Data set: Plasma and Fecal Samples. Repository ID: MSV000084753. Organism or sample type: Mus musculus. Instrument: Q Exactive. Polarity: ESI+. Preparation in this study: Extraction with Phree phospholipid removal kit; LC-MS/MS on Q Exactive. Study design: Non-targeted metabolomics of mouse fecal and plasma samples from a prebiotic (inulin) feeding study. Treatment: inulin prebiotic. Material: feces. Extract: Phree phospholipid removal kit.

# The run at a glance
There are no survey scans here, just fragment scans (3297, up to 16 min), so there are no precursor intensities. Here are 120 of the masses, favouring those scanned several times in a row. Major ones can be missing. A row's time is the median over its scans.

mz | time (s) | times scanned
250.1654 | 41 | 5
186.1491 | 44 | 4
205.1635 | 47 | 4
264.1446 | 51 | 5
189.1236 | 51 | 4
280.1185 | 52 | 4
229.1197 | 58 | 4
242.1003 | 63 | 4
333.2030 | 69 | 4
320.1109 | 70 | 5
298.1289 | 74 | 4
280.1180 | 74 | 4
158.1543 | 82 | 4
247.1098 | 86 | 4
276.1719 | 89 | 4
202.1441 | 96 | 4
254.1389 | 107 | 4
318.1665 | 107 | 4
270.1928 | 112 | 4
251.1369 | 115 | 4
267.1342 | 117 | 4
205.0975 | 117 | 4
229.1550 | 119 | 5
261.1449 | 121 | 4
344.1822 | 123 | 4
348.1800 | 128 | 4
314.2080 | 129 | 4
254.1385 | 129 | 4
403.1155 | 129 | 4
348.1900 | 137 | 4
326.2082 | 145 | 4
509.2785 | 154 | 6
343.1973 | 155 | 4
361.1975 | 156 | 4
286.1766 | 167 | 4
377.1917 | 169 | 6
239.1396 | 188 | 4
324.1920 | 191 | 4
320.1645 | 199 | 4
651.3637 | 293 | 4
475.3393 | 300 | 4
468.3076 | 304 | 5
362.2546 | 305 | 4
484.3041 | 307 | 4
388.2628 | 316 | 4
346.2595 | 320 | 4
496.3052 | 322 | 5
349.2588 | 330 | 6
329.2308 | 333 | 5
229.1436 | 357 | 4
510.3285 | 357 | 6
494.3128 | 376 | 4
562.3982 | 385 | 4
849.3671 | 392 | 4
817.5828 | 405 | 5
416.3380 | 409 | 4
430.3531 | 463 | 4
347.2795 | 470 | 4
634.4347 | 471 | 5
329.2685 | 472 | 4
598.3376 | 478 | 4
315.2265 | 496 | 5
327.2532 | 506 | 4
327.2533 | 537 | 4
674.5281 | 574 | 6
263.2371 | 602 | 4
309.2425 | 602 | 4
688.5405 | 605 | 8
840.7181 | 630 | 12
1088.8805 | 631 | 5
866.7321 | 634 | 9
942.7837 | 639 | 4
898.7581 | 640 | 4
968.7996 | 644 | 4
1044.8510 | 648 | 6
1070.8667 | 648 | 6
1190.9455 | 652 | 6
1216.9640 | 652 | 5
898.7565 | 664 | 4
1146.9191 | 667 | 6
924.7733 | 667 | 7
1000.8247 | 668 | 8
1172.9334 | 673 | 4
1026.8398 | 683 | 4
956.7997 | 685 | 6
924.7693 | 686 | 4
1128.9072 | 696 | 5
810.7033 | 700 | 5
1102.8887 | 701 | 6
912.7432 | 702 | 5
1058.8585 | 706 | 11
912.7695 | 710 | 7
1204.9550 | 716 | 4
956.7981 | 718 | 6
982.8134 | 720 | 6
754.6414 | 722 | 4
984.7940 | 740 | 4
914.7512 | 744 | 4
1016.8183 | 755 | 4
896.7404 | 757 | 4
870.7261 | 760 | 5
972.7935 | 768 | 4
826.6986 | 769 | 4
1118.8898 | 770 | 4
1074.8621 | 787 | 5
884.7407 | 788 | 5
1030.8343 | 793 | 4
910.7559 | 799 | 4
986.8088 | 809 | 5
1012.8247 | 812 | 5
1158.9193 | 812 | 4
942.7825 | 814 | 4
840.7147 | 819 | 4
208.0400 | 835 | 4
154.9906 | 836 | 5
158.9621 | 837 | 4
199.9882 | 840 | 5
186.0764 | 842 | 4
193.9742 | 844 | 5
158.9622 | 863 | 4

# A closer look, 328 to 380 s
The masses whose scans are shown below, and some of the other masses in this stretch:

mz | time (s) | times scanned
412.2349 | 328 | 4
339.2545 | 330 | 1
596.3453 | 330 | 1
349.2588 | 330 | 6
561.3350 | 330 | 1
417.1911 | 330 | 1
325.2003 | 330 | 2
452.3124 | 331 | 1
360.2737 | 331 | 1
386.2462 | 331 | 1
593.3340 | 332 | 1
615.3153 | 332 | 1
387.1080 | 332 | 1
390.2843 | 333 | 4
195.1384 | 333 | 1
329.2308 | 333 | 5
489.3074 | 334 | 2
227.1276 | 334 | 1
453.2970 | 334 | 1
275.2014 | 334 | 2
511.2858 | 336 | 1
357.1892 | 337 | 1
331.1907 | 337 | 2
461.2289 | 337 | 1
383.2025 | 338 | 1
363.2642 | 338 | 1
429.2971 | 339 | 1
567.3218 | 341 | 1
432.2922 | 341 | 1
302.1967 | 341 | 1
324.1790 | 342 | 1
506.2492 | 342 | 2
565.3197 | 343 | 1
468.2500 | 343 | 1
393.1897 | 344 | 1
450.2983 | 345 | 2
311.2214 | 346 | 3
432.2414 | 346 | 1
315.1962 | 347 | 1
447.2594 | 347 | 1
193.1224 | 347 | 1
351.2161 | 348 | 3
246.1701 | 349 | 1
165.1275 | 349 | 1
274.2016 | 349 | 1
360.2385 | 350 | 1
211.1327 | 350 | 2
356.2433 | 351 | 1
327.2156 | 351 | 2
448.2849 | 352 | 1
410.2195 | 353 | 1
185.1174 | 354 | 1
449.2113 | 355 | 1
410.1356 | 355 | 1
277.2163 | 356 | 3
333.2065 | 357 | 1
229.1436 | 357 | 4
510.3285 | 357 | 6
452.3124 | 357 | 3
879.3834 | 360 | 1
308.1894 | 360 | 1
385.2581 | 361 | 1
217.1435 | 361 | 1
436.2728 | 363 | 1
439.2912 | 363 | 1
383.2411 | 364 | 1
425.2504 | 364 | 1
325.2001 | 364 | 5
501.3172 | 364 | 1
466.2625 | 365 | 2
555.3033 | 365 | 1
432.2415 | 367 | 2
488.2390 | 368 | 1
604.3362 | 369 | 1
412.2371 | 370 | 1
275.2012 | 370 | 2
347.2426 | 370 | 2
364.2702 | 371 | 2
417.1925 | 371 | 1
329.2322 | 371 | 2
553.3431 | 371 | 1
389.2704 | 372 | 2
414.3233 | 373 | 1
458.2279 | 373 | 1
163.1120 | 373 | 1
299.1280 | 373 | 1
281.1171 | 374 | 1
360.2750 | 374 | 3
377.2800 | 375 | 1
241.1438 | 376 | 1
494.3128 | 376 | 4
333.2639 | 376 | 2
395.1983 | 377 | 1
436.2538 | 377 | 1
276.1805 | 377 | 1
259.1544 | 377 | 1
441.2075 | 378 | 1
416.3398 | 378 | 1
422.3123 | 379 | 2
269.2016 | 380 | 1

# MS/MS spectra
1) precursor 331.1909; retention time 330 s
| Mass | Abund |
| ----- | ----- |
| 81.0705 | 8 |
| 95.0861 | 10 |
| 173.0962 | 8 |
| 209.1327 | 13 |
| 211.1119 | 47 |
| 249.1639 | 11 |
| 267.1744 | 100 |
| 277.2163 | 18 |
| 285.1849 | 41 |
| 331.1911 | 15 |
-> Composition C20H27O4+; not identified further. Likely class: Prenol lipids.

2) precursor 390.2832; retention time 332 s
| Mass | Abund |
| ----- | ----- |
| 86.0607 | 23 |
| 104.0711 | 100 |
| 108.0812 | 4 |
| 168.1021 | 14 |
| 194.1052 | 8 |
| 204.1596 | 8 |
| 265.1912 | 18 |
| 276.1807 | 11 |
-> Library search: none. Ranked ion formulas (unconfirmed): C20H40NO6+, score 0.65. If right, neutral C20H39NO6, [M+H]+. If C20H40NO6+: fragments: 168.1021 C9H14NO2+, 104.0711 C4H10NO2+, 86.0607 C4H8NO+.

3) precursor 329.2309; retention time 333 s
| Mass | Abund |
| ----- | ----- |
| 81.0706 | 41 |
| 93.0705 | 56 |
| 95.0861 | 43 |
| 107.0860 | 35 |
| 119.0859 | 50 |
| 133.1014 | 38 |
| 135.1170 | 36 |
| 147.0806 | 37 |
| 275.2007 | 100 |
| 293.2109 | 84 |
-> Fragments: 293.2109 C18H29O3+, 275.2007 C18H27O2+, 93.0705 C7H9+. Composition C18H33O5+; not identified further.

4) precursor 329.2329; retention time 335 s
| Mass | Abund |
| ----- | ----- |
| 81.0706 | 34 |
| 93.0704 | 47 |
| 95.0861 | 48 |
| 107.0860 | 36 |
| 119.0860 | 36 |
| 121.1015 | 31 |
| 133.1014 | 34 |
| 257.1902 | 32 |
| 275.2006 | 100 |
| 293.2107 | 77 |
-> Fragment formulas: 293.2107 C18H29O3+, 275.2006 C18H27O2+, 119.0860 C9H11+, 107.0860 C8H11+, 95.0861 C7H11+, 93.0704 C7H9+. Composition C18H33O5+; not identified further.

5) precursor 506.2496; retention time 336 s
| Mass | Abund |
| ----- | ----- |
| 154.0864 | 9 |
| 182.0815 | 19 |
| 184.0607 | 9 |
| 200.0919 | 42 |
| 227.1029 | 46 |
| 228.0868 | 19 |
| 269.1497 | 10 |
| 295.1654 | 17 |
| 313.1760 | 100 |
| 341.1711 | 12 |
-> Likely formula C25H35N3O8 ([M+H]+, ion C25H36N3O8+). This ion alone may not settle the call.

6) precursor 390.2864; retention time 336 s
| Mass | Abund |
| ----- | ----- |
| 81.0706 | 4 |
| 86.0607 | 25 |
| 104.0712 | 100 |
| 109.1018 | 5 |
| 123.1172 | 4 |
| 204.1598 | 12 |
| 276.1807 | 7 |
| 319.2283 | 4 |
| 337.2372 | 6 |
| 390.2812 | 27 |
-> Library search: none. Ranked ion formulas (unconfirmed): C20H40NO6+, score 0.89. If right, neutral C20H39NO6, [M+H]+. If C20H40NO6+: fragments: 104.0712 C4H10NO2+, 86.0607 C4H8NO+.

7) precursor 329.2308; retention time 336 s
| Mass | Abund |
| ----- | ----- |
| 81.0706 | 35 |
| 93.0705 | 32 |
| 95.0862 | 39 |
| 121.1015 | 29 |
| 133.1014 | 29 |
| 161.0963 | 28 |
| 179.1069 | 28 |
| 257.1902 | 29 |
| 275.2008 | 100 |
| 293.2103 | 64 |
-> Peaks explained: 293.2103 C18H29O3+, 275.2008 C18H27O2+, 95.0862 C7H11+, 81.0706 C6H9+. Composition C18H33O5+; not identified further.

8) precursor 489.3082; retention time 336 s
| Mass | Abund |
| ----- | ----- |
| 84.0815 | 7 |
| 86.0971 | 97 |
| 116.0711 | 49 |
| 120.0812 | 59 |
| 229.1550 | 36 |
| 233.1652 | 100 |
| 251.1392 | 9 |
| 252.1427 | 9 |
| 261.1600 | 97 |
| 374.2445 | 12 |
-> Fragment formulas: 261.1600 C15H21N2O2+, 233.1652 C14H21N2O+, 120.0812 C8H10N+, 86.0971 C5H12N+. Likely formula C26H40N4O5 ([M+H]+, ion C26H41N4O5+). Likely class: Polypeptides.
Chance of each structure for C26H40N4O5 [M+H]+: CCC(C)C(N)C(=O)NC(Cc1ccccc1)C(=O)NC(C(=O)N1CCCC1C(=O)O)C(C)CC (in silico) (0.09); CCC(C)C(N)C(=O)NC(Cc1ccccc1)C(=O)NC(CC(C)C)C(=O)N1CCCC1C(=O)O (in silico) (0.03); CCC(C)C(NC(=O)C(Cc1ccccc1)NC(=O)C(N)CC(C)C)C(=O)N1CCCC1C(=O)O (in silico) (0.03); other (0.85)

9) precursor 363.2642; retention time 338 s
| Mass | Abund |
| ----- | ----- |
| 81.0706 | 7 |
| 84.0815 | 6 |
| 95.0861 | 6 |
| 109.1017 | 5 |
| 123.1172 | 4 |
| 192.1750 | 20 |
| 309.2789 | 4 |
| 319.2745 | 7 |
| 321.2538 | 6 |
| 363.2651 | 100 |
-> Fragment formulas: 319.2745 C20H35N2O+, 192.1750 C13H22N+, 81.0706 C6H9+. Tentative composition C21H35N2O3+.

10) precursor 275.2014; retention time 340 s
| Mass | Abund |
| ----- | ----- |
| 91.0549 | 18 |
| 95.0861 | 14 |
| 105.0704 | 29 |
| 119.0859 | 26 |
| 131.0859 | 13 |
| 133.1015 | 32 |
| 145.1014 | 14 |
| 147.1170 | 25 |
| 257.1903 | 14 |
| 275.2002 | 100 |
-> Fragments: 133.1015 C10H13+, 119.0859 C9H11+, 105.0704 C8H9+. Composition C18H27O2+; not identified further. May be an in-source fragment.

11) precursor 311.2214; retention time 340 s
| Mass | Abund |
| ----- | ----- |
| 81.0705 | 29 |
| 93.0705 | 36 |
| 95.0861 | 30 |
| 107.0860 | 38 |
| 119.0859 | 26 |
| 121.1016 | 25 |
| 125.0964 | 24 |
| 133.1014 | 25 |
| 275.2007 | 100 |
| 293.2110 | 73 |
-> Assigned ions: 293.2110 C18H29O3+, 275.2007 C18H27O2+. Composition C18H31O4+; not identified further.

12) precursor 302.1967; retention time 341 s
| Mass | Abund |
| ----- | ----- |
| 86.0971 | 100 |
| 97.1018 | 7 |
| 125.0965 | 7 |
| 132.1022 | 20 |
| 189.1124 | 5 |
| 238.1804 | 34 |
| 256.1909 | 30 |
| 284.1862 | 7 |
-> Assigned product ions: 256.1909 C14H26NO3+, 238.1804 C14H24NO2+, 132.1022 C6H14NO2+, 86.0971 C5H12N+. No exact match. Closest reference: 3-hydroxypentanoyl leucine, CCC(O)CC(=O)NC(CC(C)C)C(=O)O ([M+H]+ 232.1543), shifted by +70.0419 (+C4H6O). Likely C15H27NO5, observed as [M+H]+. The link is tentative.

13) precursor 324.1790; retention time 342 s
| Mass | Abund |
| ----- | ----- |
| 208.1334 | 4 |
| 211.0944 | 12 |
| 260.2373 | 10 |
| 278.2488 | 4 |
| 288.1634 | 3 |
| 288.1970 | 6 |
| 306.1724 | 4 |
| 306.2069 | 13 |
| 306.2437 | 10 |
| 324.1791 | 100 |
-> Comes out with scan 12, and the two masses fit one molecule, C15H27NO5, as [M+H]+ there and [M+Na]+ here. The ion is then C15H27NNaO5+.

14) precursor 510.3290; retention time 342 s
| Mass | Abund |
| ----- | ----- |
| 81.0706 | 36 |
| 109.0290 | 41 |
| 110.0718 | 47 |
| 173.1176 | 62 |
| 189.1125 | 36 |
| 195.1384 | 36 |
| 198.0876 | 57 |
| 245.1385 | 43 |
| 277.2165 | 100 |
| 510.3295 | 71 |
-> Tentative composition C24H48NO10+. This scan alone may not settle the call.

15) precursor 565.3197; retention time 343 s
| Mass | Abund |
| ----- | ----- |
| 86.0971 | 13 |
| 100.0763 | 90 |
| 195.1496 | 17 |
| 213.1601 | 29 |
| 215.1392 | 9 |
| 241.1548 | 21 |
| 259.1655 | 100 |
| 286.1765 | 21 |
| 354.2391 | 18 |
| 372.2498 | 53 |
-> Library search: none. Formula: undetermined. By mass alone: 100.0763 C5H10NO+, 86.0971 C5H12N+.

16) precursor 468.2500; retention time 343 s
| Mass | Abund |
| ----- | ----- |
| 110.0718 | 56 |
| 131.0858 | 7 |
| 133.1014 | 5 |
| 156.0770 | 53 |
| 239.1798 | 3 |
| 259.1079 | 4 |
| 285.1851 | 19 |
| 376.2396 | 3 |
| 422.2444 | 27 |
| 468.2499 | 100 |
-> Fragment formulas: 156.0770 C6H10N3O2+, 110.0718 C5H8N3+. Likely formula C26H33N3O5 ([M+H]+, ion C26H34N3O5+).

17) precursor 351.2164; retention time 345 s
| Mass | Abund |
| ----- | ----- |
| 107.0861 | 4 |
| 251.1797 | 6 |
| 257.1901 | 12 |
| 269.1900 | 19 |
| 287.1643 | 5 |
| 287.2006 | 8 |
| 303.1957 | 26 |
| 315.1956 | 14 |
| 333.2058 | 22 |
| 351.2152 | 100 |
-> Assigned ions: 333.2058 C20H29O4+, 303.1957 C19H27O3+. Formula only (level 4): ion C20H31O5+; adduct uncertain.

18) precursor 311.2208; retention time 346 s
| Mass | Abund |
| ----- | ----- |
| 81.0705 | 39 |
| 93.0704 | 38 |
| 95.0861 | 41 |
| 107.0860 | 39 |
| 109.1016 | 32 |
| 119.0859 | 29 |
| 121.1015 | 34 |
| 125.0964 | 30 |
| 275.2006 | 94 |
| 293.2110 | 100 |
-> Assigned ions: 293.2110 C18H29O3+, 275.2006 C18H27O2+, 95.0861 C7H11+. Composition C18H31O4+; not identified further.

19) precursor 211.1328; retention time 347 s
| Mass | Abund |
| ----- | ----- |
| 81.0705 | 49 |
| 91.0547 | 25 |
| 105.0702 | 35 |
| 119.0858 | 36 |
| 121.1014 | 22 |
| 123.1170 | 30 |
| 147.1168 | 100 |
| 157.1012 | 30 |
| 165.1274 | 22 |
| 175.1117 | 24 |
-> Assigned ions: 147.1168 C11H15+, 81.0705 C6H9+. Composition C12H19O3+; not identified further.

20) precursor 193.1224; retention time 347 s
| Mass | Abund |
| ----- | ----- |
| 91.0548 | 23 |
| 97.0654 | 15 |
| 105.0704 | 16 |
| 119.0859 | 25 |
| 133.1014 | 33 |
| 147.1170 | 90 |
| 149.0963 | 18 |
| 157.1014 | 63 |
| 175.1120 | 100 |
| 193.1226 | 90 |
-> Composition C12H17O2+; not identified further. May be an in-source fragment.

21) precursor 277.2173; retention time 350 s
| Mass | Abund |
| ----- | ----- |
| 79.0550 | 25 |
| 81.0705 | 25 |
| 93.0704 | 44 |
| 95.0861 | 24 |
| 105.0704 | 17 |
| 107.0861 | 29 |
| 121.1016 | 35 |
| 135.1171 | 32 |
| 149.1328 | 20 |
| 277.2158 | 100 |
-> Assigned ions: 121.1016 C9H13+, 93.0704 C7H9+. Composition C18H29O2+; not identified further.

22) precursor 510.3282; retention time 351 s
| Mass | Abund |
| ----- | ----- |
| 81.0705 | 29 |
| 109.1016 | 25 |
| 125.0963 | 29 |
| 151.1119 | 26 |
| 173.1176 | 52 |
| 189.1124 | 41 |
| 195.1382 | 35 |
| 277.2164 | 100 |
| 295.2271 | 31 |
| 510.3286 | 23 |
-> Assigned product ions: 277.2164 C18H29O2+, 189.1124 C9H17O4+, 173.1176 C9H17O3+. Likely formula C24H44O10 ([M+NH4]+, ion C24H48NO10+).

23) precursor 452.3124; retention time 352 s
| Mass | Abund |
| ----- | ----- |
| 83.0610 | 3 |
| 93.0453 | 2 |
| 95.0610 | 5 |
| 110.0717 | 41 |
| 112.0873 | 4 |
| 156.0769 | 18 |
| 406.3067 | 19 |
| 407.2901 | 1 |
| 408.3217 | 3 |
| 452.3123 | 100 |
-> Peaks explained: 406.3067 C23H40N3O3+, 156.0769 C6H10N3O2+, 110.0717 C5H8N3+. Level 3: related to FA 14:1 amide of histidine, with +C4H8O2 (+88.0524 Da). Formula C24H41N3O5, [M+H]+. The formula is firmer than the structure.

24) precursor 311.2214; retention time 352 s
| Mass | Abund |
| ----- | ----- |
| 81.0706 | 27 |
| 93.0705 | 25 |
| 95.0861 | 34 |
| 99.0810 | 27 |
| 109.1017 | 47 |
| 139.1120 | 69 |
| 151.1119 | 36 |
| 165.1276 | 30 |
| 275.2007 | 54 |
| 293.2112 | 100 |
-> Fragment formulas: 293.2112 C18H29O3+, 275.2007 C18H27O2+, 151.1119 C10H15O+, 139.1120 C9H15O+, 109.1017 C8H13+, 95.0861 C7H11+. Composition C18H31O4+; not identified further.

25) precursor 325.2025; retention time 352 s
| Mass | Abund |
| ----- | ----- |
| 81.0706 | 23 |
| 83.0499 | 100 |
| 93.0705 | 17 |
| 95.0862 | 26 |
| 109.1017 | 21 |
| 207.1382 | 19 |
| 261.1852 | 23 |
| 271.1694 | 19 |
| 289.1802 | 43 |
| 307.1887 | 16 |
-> Fragments: 289.1802 C18H25O3+, 95.0862 C7H11+, 83.0499 C5H7O+. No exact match. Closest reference: FA 18:2;O3 ([M+H-H2O]+ 311.2217), shifted by +13.9793 (+O -H2). That gives C18H29O5+. Treat the relationship as a lead only.

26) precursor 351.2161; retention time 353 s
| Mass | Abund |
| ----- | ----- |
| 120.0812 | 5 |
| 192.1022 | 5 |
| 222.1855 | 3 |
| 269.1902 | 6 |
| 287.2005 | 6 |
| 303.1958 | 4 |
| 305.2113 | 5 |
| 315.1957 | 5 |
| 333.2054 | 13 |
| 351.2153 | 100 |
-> Fragments: 333.2054 C20H29O4+, 287.2005 C19H27O2+. Level 4: C20H31O5+.

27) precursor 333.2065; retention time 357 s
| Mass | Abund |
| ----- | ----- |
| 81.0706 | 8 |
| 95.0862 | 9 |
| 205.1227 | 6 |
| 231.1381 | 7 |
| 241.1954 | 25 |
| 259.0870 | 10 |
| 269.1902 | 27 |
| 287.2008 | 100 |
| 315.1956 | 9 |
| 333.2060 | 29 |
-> Fragment formulas: 287.2008 C19H27O2+, 269.1902 C19H25O+, 241.1954 C18H25+. Composition C20H29O4+; not identified further.

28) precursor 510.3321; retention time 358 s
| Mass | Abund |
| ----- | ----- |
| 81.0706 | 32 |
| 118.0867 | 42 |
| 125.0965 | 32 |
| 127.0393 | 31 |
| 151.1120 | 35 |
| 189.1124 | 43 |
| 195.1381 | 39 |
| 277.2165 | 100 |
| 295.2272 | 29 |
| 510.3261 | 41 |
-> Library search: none. Ranked ion formulas (unconfirmed): C30H44N3O4+, score 0.08. By mass alone: 127.0393 C6H7O3+, 125.0965 C8H13O+, 118.0867 C5H12NO2+, 81.0706 C6H9+.

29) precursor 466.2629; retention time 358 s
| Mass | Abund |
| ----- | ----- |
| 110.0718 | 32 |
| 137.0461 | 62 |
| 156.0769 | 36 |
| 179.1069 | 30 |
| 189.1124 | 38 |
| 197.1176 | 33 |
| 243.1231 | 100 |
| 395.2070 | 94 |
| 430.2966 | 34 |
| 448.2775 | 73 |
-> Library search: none. Formula: undetermined. By mass alone: 156.0769 C6H10N3O2+.

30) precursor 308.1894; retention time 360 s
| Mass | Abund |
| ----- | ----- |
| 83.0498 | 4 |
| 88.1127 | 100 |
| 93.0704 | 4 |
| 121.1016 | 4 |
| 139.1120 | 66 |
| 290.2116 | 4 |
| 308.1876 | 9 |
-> Assigned ions: 139.1120 C9H15O+, 121.1016 C9H13+, 88.1127 C5H14N+. C14H30NO4S+ fits the precursor's mass; [M+H]+ of C14H29NO4S. Structure not assigned.

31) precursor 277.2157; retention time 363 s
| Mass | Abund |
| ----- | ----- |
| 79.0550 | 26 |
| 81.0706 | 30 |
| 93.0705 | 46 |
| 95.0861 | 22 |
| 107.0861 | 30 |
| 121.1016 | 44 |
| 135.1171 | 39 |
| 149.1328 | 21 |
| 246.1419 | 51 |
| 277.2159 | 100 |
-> Peaks explained: 121.1016 C9H13+, 93.0705 C7H9+. Composition C18H29O2+; not identified further.

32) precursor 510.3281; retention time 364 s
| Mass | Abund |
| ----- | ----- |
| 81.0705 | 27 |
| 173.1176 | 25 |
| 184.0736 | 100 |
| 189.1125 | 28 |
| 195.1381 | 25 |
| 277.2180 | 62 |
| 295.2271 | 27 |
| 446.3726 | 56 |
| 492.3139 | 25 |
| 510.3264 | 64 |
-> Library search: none. Formula: undetermined. By mass alone: 81.0705 C6H9+.

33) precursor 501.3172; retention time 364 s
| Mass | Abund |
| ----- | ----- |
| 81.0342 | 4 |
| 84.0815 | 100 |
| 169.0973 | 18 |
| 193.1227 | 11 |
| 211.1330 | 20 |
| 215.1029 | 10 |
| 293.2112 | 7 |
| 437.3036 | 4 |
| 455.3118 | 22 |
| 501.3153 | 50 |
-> Fragments: 455.3118 C24H43N2O6+, 211.1330 C12H19O3+, 169.0973 C8H13N2O2+, 84.0815 C5H10N+. Level 4: C25H44N2O8 | [M+H]+.

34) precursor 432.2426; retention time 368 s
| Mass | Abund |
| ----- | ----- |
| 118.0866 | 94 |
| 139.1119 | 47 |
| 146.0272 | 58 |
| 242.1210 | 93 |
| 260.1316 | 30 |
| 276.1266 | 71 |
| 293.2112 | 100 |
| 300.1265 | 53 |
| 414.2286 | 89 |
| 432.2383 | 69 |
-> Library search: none. Ranked ion formulas (unconfirmed): C21H38NO6S+, score 0.54. If right, neutral C21H37NO6S, [M+H]+. If C21H38NO6S+: assigned product ions: 293.2112 C18H29O3+, 118.0866 C5H12NO2+.

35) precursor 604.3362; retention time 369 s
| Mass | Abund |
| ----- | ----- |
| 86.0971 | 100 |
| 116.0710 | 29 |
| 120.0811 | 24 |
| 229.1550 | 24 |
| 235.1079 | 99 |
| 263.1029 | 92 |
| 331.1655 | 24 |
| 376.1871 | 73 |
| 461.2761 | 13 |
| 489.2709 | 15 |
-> Fragment formulas: 235.1079 C12H15N2O3+, 86.0971 C5H12N+. Likely formula C30H45N5O8 ([M+H]+, ion C30H46N5O8+).

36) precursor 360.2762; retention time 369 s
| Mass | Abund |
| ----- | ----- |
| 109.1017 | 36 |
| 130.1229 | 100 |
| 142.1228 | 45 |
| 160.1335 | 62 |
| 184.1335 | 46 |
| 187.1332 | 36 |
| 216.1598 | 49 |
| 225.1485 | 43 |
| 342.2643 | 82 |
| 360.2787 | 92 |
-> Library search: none. Ranked ion formulas (unconfirmed): C19H38NO5+, score 0.85. If right, neutral C19H37NO5, [M+H]+. If C19H38NO5+: assigned ions: 342.2643 C19H36NO4+, 160.1335 C8H18NO2+, 130.1229 C7H16NO+.

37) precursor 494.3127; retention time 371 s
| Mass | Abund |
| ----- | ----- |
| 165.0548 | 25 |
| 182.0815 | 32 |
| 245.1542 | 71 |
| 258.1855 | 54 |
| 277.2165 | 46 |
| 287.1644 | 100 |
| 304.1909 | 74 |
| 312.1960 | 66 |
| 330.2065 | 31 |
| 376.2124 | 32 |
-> Fragment formulas: 304.1909 C18H26NO3+, 287.1644 C18H23O3+. Likely formula C27H43NO7 ([M+H]+, ion C27H44NO7+).

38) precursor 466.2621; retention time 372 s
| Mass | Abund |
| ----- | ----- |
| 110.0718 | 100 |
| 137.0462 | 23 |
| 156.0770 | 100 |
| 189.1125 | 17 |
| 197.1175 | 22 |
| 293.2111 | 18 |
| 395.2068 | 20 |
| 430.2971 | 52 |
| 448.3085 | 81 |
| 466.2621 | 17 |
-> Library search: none. Formula: undetermined. By mass alone: 156.0770 C6H10N3O2+.

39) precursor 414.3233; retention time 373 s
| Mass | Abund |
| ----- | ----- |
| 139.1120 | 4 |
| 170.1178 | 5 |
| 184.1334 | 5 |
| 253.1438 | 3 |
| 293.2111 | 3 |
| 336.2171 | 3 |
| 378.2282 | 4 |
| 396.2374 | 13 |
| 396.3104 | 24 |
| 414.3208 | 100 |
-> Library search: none. Formula: undetermined.

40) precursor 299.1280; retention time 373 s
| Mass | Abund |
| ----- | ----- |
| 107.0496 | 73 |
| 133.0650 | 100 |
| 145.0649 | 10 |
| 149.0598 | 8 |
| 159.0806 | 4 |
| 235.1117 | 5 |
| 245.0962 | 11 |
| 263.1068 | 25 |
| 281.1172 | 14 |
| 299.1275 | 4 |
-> Assigned product ions: 133.0650 C9H9O+, 107.0496 C7H7O+. C18H18O4, seen as [M+H]+. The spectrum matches Enterolactone, O=C1OCC(Cc2cccc(O)c2)C1Cc1cccc(O)c1 (MSI level 2).

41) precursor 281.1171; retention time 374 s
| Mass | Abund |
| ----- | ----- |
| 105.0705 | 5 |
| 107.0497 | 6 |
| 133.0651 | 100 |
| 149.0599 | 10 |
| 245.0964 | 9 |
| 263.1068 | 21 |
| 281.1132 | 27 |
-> Comes out with scan 40, and together they fit one molecule, C18H18O4, as [M+H]+ there and [M+H-H2O]+ here. The ion is then C18H17O3+.

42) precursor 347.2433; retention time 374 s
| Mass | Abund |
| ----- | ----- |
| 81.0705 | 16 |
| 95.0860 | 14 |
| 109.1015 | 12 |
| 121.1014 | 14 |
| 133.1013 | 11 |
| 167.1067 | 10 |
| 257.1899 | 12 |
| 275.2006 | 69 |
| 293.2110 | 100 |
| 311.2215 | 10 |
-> Fragment formulas: 293.2110 C18H29O3+, 275.2006 C18H27O2+, 81.0705 C6H9+. Likely formula C18H34O6 ([M+H]+, ion C18H35O6+).

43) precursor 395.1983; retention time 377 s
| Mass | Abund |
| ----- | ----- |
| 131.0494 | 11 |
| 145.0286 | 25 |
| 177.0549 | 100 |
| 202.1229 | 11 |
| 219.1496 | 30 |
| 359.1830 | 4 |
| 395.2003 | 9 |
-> Assigned product ions: 219.1496 C13H19N2O+, 202.1229 C13H16NO+, 177.0549 C10H9O3+, 145.0286 C9H5O2+, 131.0494 C9H7O+. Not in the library, but it fragments like Diferuloyl putrescine (COc1cc(C=CC(=O)NCCCCNC(=O)C=Cc2ccc(O)c(OC)c2)ccc1O) offset by -46.0055 = -CH2O2. That gives C23H26N2O4 ([M+H]+). The scaffold is a hypothesis.

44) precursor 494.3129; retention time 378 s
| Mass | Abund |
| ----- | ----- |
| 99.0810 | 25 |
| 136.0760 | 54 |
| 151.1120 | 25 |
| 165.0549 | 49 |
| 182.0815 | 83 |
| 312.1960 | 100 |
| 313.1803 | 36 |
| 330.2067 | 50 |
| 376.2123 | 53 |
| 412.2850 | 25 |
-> Likely formula C27H43NO7 ([M+H]+, ion C27H44NO7+). This scan alone may not settle the call.

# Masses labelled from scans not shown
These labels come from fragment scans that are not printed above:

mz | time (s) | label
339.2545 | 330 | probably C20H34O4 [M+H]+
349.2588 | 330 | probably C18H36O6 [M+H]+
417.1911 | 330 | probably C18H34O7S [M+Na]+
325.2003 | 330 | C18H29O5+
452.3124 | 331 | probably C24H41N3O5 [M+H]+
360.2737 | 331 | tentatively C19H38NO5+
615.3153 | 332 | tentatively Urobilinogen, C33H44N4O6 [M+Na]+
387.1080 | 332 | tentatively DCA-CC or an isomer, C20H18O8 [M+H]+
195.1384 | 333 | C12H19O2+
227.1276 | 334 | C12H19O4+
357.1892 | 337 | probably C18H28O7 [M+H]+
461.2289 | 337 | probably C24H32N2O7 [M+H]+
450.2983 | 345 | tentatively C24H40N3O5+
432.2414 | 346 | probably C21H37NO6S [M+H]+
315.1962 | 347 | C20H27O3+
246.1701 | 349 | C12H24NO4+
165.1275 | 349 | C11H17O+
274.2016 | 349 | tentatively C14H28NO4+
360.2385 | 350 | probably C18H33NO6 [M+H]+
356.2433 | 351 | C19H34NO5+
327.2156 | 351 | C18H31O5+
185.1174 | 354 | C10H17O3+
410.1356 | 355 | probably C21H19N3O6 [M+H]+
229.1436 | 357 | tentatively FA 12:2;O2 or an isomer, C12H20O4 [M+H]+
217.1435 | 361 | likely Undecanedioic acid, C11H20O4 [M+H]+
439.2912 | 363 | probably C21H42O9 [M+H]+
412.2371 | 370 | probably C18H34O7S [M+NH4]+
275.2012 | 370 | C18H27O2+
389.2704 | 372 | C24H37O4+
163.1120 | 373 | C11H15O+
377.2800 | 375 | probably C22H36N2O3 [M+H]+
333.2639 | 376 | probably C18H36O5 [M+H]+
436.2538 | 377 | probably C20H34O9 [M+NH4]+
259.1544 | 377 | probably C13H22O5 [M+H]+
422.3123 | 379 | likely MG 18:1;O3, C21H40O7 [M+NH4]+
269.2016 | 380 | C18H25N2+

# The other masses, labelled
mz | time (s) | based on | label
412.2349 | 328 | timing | probably [M+NH4]+ of the molecule that gives 417.1911 (C18H34O7S)
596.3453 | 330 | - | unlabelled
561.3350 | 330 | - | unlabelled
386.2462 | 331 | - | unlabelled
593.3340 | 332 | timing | probably [M+H]+ of the molecule that gives 615.3153 (tentatively Urobilinogen)
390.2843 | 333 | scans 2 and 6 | unlabelled
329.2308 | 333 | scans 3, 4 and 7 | C18H33O5+
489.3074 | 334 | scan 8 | probably C26H40N4O5 [M+H]+
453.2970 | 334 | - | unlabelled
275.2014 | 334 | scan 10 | C18H27O2+
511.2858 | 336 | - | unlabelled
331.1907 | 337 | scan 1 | C20H27O4+
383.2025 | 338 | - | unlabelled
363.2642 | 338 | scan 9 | tentatively C21H35N2O3+
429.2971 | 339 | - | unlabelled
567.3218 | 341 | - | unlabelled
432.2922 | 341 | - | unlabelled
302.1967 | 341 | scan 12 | probably C15H27NO5 [M+H]+
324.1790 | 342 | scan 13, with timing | probably [M+Na]+ of the molecule that gives 302.1967 (C15H27NO5)
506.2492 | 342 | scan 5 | probably C25H35N3O8 [M+H]+
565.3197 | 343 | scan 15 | unlabelled
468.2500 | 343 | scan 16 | probably C26H33N3O5 [M+H]+
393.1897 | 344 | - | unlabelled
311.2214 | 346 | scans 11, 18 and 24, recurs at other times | C18H31O4+ (perhaps background, or a peak's tail)
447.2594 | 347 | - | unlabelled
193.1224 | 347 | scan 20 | C12H17O2+
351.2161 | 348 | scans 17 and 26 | C20H31O5+
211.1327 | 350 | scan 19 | C12H19O3+
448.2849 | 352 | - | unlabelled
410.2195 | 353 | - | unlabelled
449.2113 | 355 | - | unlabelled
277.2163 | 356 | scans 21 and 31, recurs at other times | C18H29O2+ (perhaps background, or a peak's tail)
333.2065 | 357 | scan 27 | C20H29O4+
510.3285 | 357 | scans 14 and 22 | probably C24H44O10 [M+NH4]+
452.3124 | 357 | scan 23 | probably C24H41N3O5 [M+H]+
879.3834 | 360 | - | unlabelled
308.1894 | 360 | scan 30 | probably C14H29NO4S [M+H]+
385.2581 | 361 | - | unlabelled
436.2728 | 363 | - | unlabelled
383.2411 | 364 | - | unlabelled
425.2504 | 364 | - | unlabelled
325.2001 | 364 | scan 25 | C18H29O5+
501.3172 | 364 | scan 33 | probably C25H44N2O8 [M+H]+
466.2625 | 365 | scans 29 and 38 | unlabelled
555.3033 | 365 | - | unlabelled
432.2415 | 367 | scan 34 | unlabelled
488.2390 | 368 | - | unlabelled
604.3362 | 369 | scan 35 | probably C30H45N5O8 [M+H]+
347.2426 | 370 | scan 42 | probably C18H34O6 [M+H]+
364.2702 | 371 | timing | probably [M+NH4]+ of the molecule that gives 347.2426 (C18H34O6)
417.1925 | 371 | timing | probably [M+Na]+ of the molecule that gives 412.2371 (C18H34O7S)
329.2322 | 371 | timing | probably [M+H-H2O]+ of the molecule that gives 347.2426 (C18H34O6)
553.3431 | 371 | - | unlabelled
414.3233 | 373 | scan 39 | unlabelled
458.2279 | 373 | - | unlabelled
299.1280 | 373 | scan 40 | putatively Enterolactone, C18H18O4 [M+H]+
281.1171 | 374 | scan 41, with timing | probably [M+H-H2O]+ of the molecule that gives 299.1280 (putatively Enterolactone)
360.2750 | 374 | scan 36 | unlabelled
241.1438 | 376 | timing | probably [M+H-H2O]+ of the molecule that gives 259.1544 (C13H22O5)
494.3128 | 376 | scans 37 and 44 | probably C27H43NO7 [M+H]+
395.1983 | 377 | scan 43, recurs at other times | probably C23H26N2O4 [M+H]+ (perhaps background, or a peak's tail)
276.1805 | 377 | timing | probably [M+NH4]+ of the molecule that gives 259.1544 (C13H22O5)
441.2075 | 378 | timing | probably [M+Na]+ of the molecule that gives 436.2538 (C20H34O9)
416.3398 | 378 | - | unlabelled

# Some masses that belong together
- At 330 s, 2 masses probably come from one molecule, C18H34O7S: 417.1911 [M+Na]+ and 412.2349 [M+NH4]+.
- At 332 s, 2 masses probably come from one molecule, tentatively Urobilinogen (C33H44N4O6): 615.3153 [M+Na]+ and 593.3340 [M+H]+.
- At 341 s, 2 masses probably come from one molecule, C15H27NO5: 302.1967 [M+H]+ and 324.1790 [M+Na]+.
- At 370 s, 2 masses probably come from one molecule, C18H34O7S: 412.2371 [M+NH4]+ and 417.1925 [M+Na]+.
- At 370 s, 3 masses probably come from one molecule, C18H34O6: 347.2426 [M+H]+, 364.2702 [M+NH4]+ and 329.2322 [M+H-H2O]+.
- At 373 s, 2 masses probably come from one molecule, putatively Enterolactone (C18H18O4): 299.1280 [M+H]+ and 281.1171 [M+H-H2O]+.
- At 377 s, 2 masses probably come from one molecule, C20H34O9: 436.2538 [M+NH4]+ and 441.2075 [M+Na]+.
- At 377 s, 3 masses probably come from one molecule, C13H22O5: 259.1544 [M+H]+, 276.1805 [M+NH4]+ and 241.1438 [M+H-H2O]+.